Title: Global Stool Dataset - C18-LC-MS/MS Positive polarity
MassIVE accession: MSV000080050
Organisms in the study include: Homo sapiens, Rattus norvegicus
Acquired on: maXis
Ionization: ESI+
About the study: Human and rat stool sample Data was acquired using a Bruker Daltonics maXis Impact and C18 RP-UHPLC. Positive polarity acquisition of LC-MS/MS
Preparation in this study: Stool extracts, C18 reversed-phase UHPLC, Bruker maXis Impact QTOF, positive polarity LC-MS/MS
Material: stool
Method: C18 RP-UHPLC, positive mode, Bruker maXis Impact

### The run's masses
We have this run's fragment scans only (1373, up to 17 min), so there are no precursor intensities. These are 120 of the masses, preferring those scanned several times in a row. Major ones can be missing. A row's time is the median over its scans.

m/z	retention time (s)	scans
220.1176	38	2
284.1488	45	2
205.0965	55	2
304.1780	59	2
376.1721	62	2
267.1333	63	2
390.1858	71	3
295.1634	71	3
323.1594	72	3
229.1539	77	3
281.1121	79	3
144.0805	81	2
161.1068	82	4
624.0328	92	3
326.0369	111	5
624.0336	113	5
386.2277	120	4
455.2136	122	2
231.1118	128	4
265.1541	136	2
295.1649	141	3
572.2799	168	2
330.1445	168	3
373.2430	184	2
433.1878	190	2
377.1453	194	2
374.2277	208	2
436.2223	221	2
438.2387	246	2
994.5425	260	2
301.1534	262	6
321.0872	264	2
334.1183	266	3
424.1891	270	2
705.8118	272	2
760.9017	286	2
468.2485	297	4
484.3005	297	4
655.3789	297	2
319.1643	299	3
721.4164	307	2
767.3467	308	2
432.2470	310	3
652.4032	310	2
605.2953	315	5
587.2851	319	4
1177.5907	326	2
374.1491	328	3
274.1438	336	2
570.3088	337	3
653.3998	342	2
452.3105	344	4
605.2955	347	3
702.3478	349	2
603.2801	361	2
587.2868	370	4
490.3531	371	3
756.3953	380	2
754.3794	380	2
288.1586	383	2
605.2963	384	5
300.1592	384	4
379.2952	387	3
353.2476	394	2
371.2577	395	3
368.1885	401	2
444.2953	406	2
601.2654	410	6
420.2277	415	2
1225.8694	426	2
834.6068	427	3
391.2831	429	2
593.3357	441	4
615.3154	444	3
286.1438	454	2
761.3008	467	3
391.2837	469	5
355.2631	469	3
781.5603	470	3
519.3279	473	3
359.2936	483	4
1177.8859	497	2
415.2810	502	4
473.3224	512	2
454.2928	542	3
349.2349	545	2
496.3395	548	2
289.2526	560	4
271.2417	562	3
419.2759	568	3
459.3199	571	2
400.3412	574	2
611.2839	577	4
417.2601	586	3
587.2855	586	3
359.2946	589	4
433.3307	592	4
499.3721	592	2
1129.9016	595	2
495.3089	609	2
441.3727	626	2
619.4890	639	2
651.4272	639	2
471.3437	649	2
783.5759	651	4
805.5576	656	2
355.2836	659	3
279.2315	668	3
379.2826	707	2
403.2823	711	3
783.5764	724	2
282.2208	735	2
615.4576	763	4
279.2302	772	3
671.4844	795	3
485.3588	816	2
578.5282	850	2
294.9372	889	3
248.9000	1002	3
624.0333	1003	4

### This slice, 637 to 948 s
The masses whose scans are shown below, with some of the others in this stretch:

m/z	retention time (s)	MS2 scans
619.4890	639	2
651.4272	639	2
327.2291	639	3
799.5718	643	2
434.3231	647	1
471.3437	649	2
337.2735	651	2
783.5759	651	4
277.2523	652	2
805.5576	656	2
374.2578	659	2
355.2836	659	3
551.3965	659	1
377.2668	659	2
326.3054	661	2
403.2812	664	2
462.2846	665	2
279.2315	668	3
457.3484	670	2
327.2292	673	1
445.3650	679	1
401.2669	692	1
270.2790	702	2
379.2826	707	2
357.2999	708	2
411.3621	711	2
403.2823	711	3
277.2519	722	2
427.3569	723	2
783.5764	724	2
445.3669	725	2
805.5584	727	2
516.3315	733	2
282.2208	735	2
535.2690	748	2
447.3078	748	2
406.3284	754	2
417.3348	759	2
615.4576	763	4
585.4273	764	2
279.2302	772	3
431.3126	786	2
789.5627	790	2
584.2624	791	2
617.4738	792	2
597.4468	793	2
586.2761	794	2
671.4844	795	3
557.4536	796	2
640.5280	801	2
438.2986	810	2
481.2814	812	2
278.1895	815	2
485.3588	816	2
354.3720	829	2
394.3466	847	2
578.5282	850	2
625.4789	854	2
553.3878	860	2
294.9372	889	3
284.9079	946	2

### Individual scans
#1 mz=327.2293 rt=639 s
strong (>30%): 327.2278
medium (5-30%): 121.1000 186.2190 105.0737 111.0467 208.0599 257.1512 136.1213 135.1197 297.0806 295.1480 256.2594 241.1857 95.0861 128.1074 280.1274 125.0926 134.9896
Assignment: Tentative composition C20H32NaO2+.

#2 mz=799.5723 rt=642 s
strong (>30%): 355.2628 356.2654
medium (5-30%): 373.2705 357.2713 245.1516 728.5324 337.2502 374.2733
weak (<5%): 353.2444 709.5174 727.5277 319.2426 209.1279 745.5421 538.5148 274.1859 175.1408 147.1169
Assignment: [M+H]+ of C48H78O9; a weak lead is CC(CCC(=O)OC1CCC2(C)C(C1)CC(O)C1C2CC(O)C2(C)C(C(C)CCC(=O)O)CCC12)C1CCC2C3C(O)CC4CC(O)CCC4(C)C3CC(O)C12C or something close to it.
Peak formulas, by exact mass: 245.1516: C16H21O2+; 337.2502: C24H33O+; 355.2628: C24H35O2+; 373.2705: C24H37O3+; 709.5174: C48H69O4+; 727.5277: C48H71O5+
Chance of each structure for C48H78O9 [M+H]+: 21% CC(CCC(=O)OC1CCC2(C)C(C1)CC(O)C1C2CC(O)C2(C)C(C(C)CCC(=O)O)CCC12)C1CCC2C3C(O)CC4CC(O)CCC4(C)C3CC(O)C12C; 21% CC(CCC(=O)OC(=O)CCC(C)C1CCC2C3C(O)CC4CC(O)CCC4(C)C3CC(O)C12C)C1CCC2C3C(O)CC4CC(O)CCC4(C)C3CC(O)C12C; 58% other

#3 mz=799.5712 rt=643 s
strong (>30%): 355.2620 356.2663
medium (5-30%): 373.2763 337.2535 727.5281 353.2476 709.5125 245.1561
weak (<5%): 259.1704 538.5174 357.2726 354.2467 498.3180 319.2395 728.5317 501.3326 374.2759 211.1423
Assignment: Likely formula C48H78O9 ([M+H]+, ion C48H79O9+). This scan alone may not settle the call.
Peak formulas, by exact mass: 353.2476: C24H33O2+; 355.2620: C24H35O2+; 727.5281: C48H71O5+
Chance of each structure for C48H78O9 [M+H]+: 39% CC(CCC(=O)OC1CCC2(C)C(C1)CC(O)C1C2CC(O)C2(C)C(C(C)CCC(=O)O)CCC12)C1CCC2C3C(O)CC4CC(O)CCC4(C)C3CC(O)C12C; 6% CC(CCC(=O)OC(=O)CCC(C)C1CCC2C3C(O)CC4CC(O)CCC4(C)C3CC(O)C12C)C1CCC2C3C(O)CC4CC(O)CCC4(C)C3CC(O)C12C; 55% other

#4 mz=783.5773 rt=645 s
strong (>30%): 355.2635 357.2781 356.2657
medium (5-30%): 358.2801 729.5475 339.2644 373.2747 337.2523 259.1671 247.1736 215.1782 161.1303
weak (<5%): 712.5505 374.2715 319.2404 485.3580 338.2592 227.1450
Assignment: Likely formula C48H78O8 ([M+H]+, ion C48H79O8+). This scan alone may not settle the call.
Peak formulas, by exact mass: 215.1782: C16H23+; 259.1671: C17H23O2+; 319.2404: C24H31+; 337.2523: C24H33O+; 355.2635: C24H35O2+; 357.2781: C24H37O2+
Chance of each structure for C48H78O8 [M+H]+: 22% CC(CCC(=O)OC1CCC2(C)C(C1)CC(O)C1C2CC(O)C2(C)C(C(C)CCC(=O)O)CCC12)C1CCC2C3CCC4CC(O)CCC4(C)C3CC(O)C12C; 3% CC(CCC(=O)O)C1CCC2C3C(O)CC4CC(OC(=O)CCC(C)C5CCC6C7C(O)CC8CC(O)CCC8(C)C7CC(O)C56C)CCC4(C)C3CCC12C; 3% CC(CCC(=O)OC1CCC2(C)C(C1)CC(O)C1C2CC(O)C2(C)C(C(C)CCC(=O)O)CCC12)C1CCC2C3C(O)CC4CC(O)CCC4(C)C3CCC12C; 72% other

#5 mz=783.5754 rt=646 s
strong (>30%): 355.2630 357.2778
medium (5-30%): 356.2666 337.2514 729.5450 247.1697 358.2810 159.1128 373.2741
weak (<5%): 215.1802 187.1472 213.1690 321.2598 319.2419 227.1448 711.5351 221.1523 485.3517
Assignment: [M+H]+ of C48H78O8; a weak lead is CC(CCC(=O)O)C1CCC2C3C(O)CC4CC(OC(=O)CCC(C)C5CCC6C7C(O)CC8CC(O)CCC8(C)C7CC(O)C56C)CCC4(C)C3CCC12C or something close to it.
Peak formulas, by exact mass: 187.1472: C14H19+; 247.1697: C16H23O2+; 319.2419: C24H31+; 337.2514: C24H33O+; 355.2630: C24H35O2+; 357.2778: C24H37O2+; 373.2741: C24H37O3+; 729.5450: C48H73O5+
Chance of each structure for C48H78O8 [M+H]+: 24% CC(CCC(=O)O)C1CCC2C3C(O)CC4CC(OC(=O)CCC(C)C5CCC6C7C(O)CC8CC(O)CCC8(C)C7CC(O)C56C)CCC4(C)C3CCC12C; 12% CC(CCC(=O)OC1CCC2(C)C(C1)CC(O)C1C2CC(O)C2(C)C(C(C)CCC(=O)O)CCC12)C1CCC2C3CCC4CC(O)CCC4(C)C3CC(O)C12C; 7% CC(CCC(=O)OC1CCC2(C)C(C1)CC(O)C1C2CC(O)C2(C)C(C(C)CCC(=O)O)CCC12)C1CCC2C3C(O)CC4CC(O)CCC4(C)C3CCC12C; 57% other

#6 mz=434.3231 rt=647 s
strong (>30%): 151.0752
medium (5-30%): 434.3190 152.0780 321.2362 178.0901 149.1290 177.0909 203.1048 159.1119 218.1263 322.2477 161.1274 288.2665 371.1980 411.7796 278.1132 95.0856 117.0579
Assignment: Tentative composition C24H45NNaO4+. This ion alone may not settle the call.
Peak formulas, by exact mass: 95.0856: C7H11+; 151.0752: C9H11O2+; 177.0909: C11H13O2+; 434.3190: C24H45NNaO4+ precursor

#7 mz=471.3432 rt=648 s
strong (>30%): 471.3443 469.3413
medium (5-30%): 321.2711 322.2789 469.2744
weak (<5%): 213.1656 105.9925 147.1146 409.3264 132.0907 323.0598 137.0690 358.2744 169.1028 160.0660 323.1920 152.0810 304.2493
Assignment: Small ions: 152.0810 C7H10N3O+.

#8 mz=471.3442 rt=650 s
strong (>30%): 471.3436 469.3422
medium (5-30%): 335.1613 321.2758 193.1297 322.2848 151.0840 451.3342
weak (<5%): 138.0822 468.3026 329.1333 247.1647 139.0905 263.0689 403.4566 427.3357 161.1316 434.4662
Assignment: Tentative composition C30H47O4+. This scan alone may not settle the call.

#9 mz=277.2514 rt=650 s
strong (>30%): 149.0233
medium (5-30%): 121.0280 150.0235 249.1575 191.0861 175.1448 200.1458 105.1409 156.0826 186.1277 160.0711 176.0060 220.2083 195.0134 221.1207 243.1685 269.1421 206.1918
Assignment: Tentative composition C19H33O+. This scan alone may not settle the call. Much of the strong signal is not assigned to this ion.

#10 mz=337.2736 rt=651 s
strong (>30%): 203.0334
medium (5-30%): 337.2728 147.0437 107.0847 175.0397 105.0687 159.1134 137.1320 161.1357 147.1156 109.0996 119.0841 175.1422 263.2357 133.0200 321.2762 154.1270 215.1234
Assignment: Tentative composition C21H37O3+. Much of the strong signal is not assigned to this ion.

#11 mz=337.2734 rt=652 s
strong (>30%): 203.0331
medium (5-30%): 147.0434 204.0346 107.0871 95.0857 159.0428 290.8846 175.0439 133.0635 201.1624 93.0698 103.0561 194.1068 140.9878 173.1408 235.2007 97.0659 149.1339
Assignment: Tentative composition C21H37O3+. Much of the strong signal is not assigned to this ion.

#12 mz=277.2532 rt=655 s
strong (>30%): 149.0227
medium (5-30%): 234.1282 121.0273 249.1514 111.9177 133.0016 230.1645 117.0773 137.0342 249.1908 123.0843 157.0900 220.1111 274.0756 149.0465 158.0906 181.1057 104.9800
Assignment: Tentative composition C19H33O+. This scan alone may not settle the call. Much of the strong signal is not assigned to this ion.

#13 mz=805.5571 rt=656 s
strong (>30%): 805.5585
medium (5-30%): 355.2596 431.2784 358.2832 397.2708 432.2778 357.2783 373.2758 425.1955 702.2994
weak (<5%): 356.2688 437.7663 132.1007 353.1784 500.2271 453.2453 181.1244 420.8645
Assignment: Tentative composition C48H78NaO8+. This ion alone may not settle the call.
Peak formulas, by exact mass: 355.2596: C22H36NaO2+; 357.2783: C24H37O2+; 425.1955: C25H29O6+; 431.2784: C26H39O5+; 805.5585: C48H78NaO8+ precursor

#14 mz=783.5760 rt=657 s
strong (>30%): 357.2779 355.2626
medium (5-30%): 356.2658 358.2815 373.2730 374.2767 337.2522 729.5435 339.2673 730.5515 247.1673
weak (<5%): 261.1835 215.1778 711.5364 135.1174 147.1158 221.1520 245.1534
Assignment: [M+H]+ of C48H78O8; a weak lead is CC(CCC(=O)O)C1CCC2C3C(O)CC4CC(OC(=O)CCC(C)C5CCC6C7C(O)CC8CC(O)CCC8(C)C7CC(O)C56C)CCC4(C)C3CCC12C or something close to it.
Peak formulas, by exact mass: 147.1158: C11H15+; 215.1778: C16H23+; 221.1520: C14H21O2+; 245.1534: C16H21O2+; 247.1673: C16H23O2+; 261.1835: C17H25O2+; 337.2522: C24H33O+; 339.2673: C24H35O+; 355.2626: C24H35O2+; 357.2779: C24H37O2+; 373.2730: C24H37O3+; 729.5435: C48H73O5+
Chance of each structure for C48H78O8 [M+H]+: 21% CC(CCC(=O)O)C1CCC2C3C(O)CC4CC(OC(=O)CCC(C)C5CCC6C7C(O)CC8CC(O)CCC8(C)C7CC(O)C56C)CCC4(C)C3CCC12C; 10% CC(CCC(=O)OC1CCC2(C)C(C1)CC(O)C1C2CC(O)C2(C)C(C(C)CCC(=O)O)CCC12)C1CCC2C3CCC4CC(O)CCC4(C)C3CC(O)C12C; 7% CC(CCC(=O)OC1CCC2(C)C(C1)CC(O)C1C2CC(O)C2(C)C(C(C)CCC(=O)O)CCC12)C1CCC2C3C(O)CC4CC(O)CCC4(C)C3CCC12C; 62% other

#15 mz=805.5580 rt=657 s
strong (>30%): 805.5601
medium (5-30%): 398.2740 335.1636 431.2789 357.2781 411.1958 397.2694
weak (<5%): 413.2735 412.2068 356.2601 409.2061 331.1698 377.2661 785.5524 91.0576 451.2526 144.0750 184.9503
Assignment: Tentative composition C48H78NaO8+. This ion alone may not settle the call.

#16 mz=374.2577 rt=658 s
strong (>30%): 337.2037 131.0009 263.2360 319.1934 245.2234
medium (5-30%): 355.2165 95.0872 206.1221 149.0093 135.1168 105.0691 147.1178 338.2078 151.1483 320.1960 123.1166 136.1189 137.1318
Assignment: Small ions: 151.1483 C11H19+, 137.1318 C10H17+, 135.1168 C10H15+, 123.1166 C9H15+, 105.0691 C8H9+.

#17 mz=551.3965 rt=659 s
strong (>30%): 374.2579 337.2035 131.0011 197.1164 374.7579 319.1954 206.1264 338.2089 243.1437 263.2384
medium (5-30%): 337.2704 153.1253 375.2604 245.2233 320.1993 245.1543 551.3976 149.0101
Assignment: Tentative composition C31H56N2O4P+. This ion alone may not settle the call.

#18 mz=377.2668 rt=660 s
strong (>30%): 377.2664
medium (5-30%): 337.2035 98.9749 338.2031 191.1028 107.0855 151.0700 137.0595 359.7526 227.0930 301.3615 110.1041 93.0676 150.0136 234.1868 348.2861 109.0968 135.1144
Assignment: Composition C21H38NaO4+; not identified further. This ion alone may not settle the call.

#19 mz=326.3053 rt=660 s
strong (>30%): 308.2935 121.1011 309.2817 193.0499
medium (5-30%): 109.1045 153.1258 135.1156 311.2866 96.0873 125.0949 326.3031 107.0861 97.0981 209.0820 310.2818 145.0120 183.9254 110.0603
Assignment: Composition C20H40NO2+; not identified further. Much of the strong signal is not assigned to this ion.

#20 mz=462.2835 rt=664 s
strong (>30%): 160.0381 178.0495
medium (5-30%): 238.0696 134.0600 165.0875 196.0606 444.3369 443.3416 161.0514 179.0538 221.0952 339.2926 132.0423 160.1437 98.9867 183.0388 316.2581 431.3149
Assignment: Small ions: 160.1437 C7H18N3O+.

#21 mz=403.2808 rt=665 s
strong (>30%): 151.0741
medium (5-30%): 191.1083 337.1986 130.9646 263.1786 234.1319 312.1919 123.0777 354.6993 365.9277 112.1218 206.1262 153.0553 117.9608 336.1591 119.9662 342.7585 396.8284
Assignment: Unassigned.

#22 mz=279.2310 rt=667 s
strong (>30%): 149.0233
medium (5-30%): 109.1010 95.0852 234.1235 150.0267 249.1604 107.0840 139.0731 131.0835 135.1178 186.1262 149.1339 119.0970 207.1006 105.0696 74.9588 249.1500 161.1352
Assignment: Tentative composition C18H31O2+. Much of the strong signal is not assigned to this ion.

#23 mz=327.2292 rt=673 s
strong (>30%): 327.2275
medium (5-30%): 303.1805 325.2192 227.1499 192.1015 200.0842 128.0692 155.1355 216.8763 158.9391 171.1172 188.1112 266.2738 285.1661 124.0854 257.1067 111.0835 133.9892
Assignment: Tentative composition C20H32NaO2+. This scan alone may not settle the call. Much of the strong signal is not assigned to this ion.

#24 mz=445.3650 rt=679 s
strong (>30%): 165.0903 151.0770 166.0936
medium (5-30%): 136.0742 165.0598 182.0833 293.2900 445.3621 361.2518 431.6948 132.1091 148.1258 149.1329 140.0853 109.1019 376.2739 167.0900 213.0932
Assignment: Tentative composition C29H49O3+. This scan alone may not settle the call. Much of the strong signal is not assigned to this ion.

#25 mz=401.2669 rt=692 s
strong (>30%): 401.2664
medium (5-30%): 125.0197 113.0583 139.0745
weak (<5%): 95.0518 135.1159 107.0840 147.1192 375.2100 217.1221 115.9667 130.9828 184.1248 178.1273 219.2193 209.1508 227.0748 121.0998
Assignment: Tentative composition C25H37O4+. This scan alone may not settle the call.

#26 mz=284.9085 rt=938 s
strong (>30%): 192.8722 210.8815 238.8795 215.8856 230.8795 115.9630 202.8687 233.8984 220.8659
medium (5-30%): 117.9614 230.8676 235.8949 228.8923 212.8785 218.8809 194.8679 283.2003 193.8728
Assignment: Likely inorganic or metal-containing ion.

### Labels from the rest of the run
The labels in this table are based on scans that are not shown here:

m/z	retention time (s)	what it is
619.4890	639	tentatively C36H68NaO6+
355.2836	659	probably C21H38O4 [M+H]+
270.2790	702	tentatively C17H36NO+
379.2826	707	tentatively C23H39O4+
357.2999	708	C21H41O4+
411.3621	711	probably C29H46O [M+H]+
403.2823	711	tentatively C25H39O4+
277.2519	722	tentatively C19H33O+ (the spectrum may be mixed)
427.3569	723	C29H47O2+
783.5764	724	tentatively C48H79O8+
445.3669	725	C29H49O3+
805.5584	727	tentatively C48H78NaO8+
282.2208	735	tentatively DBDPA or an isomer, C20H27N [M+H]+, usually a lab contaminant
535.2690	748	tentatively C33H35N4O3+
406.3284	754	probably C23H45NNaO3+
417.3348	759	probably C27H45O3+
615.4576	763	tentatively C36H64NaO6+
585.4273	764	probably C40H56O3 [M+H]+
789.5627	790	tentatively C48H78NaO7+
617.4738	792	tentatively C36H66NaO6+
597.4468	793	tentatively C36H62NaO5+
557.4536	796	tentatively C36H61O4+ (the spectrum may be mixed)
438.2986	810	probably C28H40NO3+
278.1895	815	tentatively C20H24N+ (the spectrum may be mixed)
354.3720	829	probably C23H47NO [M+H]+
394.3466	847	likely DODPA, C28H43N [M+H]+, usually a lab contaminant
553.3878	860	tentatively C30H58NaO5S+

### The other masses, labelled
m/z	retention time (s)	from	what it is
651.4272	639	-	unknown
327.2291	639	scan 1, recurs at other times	tentatively C20H32NaO2+ (perhaps background, or a peak's tail)
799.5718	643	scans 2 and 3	tentatively CC(CCC(=O)OC1CCC2(C)C(C1)CC(O)C1C2CC(O)C2(C)C(C(C)CCC(=O)O)CCC12)C1CCC2C3C(O)CC4CC(O)CCC4(C)C3CC(O)C12C or an isomer, C48H78O9 [M+H]+
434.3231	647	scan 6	tentatively C24H45NNaO4+
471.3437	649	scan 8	tentatively C30H47O4+
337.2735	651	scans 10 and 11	tentatively C21H37O3+ (the spectrum may be mixed)
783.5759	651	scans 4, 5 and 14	tentatively CC(CCC(=O)O)C1CCC2C3C(O)CC4CC(OC(=O)CCC(C)C5CCC6C7C(O)CC8CC(O)CCC8(C)C7CC(O)C56C)CCC4(C)C3CCC12C or an isomer, C48H78O8 [M+H]+
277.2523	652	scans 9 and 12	tentatively C19H33O+ (the spectrum may be mixed)
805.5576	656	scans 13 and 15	tentatively C48H78NaO8+
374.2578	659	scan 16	unknown
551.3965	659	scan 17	tentatively C31H56N2O4P+
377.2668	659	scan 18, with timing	probably [M+Na]+ of the molecule that gives 355.2836 (C21H38O4)
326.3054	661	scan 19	probably C20H40NO2+ (the spectrum may be mixed)
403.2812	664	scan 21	unknown
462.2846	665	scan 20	unknown
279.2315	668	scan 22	tentatively C18H31O2+ (the spectrum may be mixed)
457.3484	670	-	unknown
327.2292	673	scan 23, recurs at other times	tentatively C20H32NaO2+ (the spectrum may be mixed) (perhaps background, or a peak's tail)
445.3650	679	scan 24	tentatively C29H49O3+ (the spectrum may be mixed)
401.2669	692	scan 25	tentatively C25H37O4+
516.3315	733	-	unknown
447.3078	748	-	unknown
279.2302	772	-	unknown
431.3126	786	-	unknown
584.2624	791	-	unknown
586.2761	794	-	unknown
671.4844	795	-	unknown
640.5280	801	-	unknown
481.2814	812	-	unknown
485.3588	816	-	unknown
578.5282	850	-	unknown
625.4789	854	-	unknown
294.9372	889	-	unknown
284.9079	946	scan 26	probably an inorganic or metal-containing ion

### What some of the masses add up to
- At 659 s, 2 masses probably come from one molecule, C21H38O4: 355.2836 [M+H]+ and 377.2668 [M+Na]+.